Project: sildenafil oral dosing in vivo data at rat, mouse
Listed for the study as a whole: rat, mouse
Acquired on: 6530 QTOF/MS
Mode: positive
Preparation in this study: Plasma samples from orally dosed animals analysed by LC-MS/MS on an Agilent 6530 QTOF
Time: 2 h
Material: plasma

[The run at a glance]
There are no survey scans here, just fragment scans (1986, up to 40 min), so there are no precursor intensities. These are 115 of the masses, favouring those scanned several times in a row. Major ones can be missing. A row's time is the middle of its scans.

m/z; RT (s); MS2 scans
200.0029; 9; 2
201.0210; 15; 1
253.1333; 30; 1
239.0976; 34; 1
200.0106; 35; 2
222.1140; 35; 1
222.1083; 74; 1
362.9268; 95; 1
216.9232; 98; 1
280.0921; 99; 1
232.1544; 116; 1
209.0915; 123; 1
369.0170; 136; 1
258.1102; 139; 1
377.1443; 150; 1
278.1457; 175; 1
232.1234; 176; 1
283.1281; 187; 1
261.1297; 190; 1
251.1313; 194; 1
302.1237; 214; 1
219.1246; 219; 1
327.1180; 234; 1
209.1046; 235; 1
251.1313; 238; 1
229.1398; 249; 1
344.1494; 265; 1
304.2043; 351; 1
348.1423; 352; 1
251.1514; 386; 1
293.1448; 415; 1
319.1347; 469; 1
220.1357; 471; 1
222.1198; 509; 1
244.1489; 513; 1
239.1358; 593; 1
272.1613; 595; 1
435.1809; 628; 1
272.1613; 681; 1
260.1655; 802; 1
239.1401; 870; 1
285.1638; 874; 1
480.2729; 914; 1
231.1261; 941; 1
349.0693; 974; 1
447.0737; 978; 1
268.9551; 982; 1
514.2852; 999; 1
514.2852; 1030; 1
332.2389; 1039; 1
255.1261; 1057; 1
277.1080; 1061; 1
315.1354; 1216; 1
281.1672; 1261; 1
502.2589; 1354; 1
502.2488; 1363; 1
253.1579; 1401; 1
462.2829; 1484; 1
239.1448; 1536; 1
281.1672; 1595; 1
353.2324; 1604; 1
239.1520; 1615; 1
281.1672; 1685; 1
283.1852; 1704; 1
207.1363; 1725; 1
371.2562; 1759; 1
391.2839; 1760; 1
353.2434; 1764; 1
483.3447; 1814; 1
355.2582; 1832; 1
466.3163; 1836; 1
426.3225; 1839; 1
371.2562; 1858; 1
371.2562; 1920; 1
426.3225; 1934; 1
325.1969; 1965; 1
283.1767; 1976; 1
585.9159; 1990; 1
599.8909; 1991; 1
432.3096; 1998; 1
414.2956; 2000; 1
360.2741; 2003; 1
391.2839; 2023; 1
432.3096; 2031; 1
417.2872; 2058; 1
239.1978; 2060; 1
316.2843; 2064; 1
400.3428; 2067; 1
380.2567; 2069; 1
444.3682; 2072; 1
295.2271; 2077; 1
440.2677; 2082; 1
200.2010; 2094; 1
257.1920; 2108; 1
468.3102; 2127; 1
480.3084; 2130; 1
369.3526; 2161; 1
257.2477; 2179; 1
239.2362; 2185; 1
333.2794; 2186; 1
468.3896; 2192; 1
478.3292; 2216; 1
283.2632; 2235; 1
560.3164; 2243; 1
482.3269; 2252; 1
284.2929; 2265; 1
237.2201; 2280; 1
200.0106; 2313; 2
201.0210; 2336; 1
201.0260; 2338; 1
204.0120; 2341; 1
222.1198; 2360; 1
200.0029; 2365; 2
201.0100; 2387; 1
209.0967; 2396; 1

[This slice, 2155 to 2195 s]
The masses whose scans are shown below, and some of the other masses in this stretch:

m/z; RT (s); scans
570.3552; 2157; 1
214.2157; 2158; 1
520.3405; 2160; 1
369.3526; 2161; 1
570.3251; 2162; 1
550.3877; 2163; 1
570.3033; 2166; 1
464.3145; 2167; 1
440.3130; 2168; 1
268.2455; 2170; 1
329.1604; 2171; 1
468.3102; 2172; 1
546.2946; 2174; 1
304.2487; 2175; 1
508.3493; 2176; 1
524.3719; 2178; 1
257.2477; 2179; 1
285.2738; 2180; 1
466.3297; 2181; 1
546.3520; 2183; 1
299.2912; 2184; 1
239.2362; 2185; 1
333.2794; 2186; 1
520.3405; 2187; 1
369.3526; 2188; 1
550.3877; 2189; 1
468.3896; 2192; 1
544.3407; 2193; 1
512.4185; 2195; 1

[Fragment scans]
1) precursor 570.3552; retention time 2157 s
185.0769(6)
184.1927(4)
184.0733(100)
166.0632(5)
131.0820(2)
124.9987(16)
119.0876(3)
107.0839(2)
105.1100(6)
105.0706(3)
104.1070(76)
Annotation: lysophosphatidylcholine; LPC 22:5; C30H52NO7P; [M+H]+.
Peak formulas, by exact mass:
104.1070 C5H14NO+
166.0632 C5H13NO3P+
184.0733 C5H15NO4P+

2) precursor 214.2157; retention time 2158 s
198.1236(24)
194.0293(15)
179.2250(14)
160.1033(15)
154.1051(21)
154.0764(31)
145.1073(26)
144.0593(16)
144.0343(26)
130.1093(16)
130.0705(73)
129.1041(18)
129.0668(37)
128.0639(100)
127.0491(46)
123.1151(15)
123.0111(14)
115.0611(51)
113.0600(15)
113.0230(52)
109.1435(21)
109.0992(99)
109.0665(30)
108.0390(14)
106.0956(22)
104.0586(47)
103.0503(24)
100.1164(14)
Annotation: No confident formula. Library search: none.

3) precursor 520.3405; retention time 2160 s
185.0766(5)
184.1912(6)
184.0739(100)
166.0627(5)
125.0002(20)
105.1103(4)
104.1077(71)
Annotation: [M+H]+ of LPC 18:2, C26H50NO7P (rule-based lipid annotation).
Peak formulas, by exact mass:
104.1077 C5H14NO+
125.0002 C2H6O4P+
166.0627 C5H13NO3P+
184.0739 C5H15NO4P+

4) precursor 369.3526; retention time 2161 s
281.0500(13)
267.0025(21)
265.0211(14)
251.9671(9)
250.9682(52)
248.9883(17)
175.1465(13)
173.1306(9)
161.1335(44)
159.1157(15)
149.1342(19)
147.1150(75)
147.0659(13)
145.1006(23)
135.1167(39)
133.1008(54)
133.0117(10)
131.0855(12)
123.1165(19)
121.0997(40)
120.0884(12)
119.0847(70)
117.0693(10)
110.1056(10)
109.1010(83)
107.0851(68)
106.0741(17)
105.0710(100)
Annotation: Small ions: 135.1167 C10H15+, 131.0855 C10H11+, 123.1165 C9H15+, 109.1010 C8H13+. No confident formula. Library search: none.

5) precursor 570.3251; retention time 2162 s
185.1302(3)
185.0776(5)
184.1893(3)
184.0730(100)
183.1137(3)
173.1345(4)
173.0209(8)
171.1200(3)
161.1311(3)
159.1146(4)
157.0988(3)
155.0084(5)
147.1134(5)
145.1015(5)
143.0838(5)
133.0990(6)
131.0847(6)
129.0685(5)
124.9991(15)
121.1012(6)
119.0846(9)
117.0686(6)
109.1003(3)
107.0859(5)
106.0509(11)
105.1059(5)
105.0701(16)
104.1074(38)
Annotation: Small ions: 145.1015 C11H13+, 121.1012 C9H13+, 105.0701 C8H9+, 104.1074 C5H14NO+. No confident formula. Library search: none.

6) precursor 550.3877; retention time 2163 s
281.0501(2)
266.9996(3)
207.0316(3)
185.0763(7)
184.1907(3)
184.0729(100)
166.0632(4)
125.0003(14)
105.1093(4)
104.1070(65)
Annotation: [M+H]+ of LPC 20:1, C28H56NO7P (rule-based lipid annotation).
Peak formulas, by exact mass:
104.1070 C5H14NO+
125.0003 C2H6O4P+
184.0729 C5H15NO4P+

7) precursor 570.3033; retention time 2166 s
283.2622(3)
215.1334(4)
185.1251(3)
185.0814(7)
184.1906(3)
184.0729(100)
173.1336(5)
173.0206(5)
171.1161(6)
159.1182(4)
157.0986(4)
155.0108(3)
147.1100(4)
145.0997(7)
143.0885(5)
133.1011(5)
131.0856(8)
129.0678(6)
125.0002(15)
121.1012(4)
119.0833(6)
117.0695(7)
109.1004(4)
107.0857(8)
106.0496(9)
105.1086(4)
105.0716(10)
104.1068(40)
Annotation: Small ions: 131.0856 C10H11+, 107.0857 C8H11+, 106.0496 C3H8NO3+, 104.1068 C5H14NO+. No confident formula. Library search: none.

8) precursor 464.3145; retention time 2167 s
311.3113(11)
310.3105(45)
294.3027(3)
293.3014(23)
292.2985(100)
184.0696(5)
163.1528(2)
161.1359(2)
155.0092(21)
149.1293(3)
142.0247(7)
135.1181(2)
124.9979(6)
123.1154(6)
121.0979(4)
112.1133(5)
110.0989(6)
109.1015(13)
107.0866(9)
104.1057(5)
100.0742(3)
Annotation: Best ion formula, uncertain: C23H47NO6P+. A better scan would help confirm this.

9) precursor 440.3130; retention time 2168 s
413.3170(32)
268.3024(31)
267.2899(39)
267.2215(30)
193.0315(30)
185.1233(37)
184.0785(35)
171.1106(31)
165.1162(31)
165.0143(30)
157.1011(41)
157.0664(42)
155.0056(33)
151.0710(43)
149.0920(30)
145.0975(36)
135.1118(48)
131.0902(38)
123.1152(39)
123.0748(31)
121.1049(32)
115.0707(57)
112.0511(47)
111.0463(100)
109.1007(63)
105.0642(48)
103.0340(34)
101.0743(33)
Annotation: Small ions: 157.1011 C12H13+, 149.0920 C5H13N2O3+, 145.0975 C6H13N2O2+. No confident formula. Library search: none.

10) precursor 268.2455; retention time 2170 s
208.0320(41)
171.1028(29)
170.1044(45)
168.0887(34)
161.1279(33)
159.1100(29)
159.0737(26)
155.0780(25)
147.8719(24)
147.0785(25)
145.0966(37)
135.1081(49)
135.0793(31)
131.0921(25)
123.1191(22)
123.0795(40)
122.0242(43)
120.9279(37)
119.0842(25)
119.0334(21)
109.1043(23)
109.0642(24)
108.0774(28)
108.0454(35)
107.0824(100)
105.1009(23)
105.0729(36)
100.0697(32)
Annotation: No confident formula. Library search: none.

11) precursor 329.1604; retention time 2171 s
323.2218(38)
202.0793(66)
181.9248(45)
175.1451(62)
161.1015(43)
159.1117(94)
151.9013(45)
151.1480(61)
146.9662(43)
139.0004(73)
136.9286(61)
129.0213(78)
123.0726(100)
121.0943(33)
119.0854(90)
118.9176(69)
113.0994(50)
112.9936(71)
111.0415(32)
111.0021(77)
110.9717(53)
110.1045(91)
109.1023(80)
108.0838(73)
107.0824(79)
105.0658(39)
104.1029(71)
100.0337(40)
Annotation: Small ions: 151.1480 C11H19+, 119.0854 C9H11+, 105.0658 C3H9N2O2+. No confident formula. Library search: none.

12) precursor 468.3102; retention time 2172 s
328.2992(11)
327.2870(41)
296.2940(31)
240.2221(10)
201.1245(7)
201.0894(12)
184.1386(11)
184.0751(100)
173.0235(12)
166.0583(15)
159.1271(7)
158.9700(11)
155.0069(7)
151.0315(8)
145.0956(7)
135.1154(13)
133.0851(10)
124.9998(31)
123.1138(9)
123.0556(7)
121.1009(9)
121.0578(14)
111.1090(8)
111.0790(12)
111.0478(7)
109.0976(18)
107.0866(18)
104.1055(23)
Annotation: Best ion formula, uncertain: C22H47NO7P+. A better scan would help confirm this.

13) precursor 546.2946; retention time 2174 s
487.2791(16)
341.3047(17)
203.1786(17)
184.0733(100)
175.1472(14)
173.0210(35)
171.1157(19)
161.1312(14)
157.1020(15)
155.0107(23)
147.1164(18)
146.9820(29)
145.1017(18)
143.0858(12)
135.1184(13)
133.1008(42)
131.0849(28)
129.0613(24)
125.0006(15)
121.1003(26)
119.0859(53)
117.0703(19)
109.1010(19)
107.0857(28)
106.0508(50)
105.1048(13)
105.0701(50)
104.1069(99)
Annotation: Small ions: 145.1017 C11H13+, 143.0858 C11H11+, 119.0859 C9H11+, 117.0703 C9H9+, 109.1010 C8H13+, 107.0857 C8H11+, 105.0701 C8H9+, 104.1069 C5H14NO+. No confident formula. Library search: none.

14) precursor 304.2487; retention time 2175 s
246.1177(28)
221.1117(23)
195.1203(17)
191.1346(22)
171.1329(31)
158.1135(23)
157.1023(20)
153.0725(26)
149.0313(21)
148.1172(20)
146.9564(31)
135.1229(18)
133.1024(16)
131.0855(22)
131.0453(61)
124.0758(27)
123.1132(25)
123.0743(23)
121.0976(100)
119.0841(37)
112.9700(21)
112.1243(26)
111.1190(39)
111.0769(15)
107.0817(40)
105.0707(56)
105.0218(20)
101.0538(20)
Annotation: Best ion formula, uncertain: C16H34NO4+. A better scan would help confirm this. Much of the strong signal is not assigned to this ion.

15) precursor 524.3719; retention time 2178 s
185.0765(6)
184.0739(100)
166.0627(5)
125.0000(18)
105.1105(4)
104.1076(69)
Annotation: [M+H]+ of LPC 18:0, C26H54NO7P (rule-based lipid annotation).
Peak formulas, by exact mass:
104.1076 C5H14NO+
125.0000 C2H6O4P+
166.0627 C5H13NO3P+
184.0739 C5H15NO4P+

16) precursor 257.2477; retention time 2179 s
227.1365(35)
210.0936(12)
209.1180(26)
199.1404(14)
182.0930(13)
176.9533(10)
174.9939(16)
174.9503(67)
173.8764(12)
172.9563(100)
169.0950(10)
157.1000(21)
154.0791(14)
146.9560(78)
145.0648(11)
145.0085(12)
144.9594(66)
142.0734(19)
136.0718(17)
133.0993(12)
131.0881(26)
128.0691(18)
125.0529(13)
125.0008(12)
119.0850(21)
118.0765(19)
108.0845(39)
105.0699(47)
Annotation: No confident formula. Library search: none.

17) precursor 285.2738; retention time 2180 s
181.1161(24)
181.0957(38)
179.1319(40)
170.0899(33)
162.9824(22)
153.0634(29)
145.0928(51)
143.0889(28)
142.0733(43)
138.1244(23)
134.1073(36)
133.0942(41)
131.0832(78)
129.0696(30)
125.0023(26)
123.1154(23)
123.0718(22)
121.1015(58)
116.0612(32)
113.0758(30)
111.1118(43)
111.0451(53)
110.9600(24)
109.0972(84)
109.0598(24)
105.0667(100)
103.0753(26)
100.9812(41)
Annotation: No confident formula. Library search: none.

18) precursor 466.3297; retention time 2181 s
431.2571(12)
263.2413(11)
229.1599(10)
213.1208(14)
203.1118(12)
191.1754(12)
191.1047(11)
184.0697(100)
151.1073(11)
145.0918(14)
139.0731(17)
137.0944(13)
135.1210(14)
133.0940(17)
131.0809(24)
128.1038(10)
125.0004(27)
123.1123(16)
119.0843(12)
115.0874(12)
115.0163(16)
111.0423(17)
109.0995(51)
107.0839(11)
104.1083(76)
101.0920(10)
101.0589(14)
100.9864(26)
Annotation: Best ion formula, uncertain: C23H49NO6P+. A better scan would help confirm this. Much of the strong signal is not assigned to this ion.

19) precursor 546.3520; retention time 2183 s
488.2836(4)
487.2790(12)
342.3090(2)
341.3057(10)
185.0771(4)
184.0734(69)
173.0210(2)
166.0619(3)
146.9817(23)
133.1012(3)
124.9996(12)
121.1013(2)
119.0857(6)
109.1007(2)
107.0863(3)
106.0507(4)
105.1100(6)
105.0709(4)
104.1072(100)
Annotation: Elutes with scan 15, and together they fit one molecule, C26H54NO7P, as [M+H]+ there and [M+Na]+ here. So this ion is probably C26H54NNaO7P+.
Peak formulas, by exact mass:
104.1072 C5H14NO+
109.1007 C8H13+
146.9817 C2H5NaO4P+
341.3057 C21H41O3+
487.2790 C23H45NaO7P+ (loss of C3H9N)

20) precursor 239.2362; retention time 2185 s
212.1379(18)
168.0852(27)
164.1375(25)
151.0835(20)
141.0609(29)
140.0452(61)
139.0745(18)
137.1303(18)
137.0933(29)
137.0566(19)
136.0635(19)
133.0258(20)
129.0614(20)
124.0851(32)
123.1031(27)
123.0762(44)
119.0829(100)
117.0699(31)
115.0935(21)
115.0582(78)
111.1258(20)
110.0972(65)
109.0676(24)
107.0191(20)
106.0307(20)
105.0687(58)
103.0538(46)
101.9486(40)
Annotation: No confident formula. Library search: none.

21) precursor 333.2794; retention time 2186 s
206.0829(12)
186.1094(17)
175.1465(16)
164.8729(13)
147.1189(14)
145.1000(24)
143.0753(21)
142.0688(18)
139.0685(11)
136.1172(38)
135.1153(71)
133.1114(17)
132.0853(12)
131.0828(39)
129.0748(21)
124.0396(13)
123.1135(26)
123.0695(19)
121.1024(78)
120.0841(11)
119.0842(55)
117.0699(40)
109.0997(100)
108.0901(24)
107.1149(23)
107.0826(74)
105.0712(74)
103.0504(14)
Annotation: Best ion formula, uncertain: C22H37O2+. Much of the strong signal is not assigned to this ion.

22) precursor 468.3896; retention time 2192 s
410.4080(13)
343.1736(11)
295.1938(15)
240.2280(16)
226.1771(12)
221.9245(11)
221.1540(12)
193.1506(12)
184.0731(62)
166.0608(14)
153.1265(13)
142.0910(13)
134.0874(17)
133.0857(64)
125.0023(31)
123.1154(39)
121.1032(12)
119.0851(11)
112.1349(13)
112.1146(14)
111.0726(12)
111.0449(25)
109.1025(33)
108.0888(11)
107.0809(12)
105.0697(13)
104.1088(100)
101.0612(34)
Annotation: Small ions: 166.0608 C7H8N3O2+, 133.0857 C6H13O3+, 105.0697 C8H9+. No confident formula. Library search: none.

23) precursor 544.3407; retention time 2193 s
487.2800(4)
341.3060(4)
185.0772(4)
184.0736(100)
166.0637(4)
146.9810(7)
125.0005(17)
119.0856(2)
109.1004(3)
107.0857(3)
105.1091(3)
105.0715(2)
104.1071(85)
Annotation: Probably LPC 20:4, C28H50NO7P, as [M+H]+.
Peak formulas, by exact mass:
104.1071 C5H14NO+
125.0005 C2H6O4P+
184.0736 C5H15NO4P+
341.3060 C21H41O3+

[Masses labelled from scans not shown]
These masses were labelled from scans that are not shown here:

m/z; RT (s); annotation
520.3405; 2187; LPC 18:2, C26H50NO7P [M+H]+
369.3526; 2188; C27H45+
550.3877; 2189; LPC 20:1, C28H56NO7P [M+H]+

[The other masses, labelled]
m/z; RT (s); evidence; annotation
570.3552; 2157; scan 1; LPC 22:5, C30H52NO7P [M+H]+
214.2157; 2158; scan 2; unassigned
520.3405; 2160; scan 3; LPC 18:2, C26H50NO7P [M+H]+
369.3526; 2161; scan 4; unassigned
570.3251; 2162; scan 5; unassigned
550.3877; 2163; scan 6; LPC 20:1, C28H56NO7P [M+H]+
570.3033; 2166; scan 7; unassigned
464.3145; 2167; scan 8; tentatively C23H47NO6P+
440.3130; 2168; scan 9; unassigned
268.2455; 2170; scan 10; unassigned
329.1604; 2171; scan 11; unassigned
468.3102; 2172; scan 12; tentatively C22H47NO7P+
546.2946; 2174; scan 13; unassigned
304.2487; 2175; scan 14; tentatively C16H34NO4+ (the spectrum may be mixed)
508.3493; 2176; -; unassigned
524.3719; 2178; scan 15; LPC 18:0, C26H54NO7P [M+H]+
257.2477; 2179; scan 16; unassigned
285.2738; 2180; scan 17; unassigned
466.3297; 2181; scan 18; tentatively C23H49NO6P+ (the spectrum may be mixed)
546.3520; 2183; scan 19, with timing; probably [M+Na]+ of the molecule that gives 524.3719 (LPC 18:0)
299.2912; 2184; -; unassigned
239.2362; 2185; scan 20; unassigned
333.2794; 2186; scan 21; tentatively C22H37O2+ (the spectrum may be mixed)
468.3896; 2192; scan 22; unassigned
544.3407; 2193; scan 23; likely LPC 20:4, C28H50NO7P [M+H]+
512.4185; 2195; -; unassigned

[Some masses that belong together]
- At 2178 s, 2 masses probably come from one molecule, LPC 18:0 (C26H54NO7P): 524.3719 [M+H]+ and 546.3520 [M+Na]+.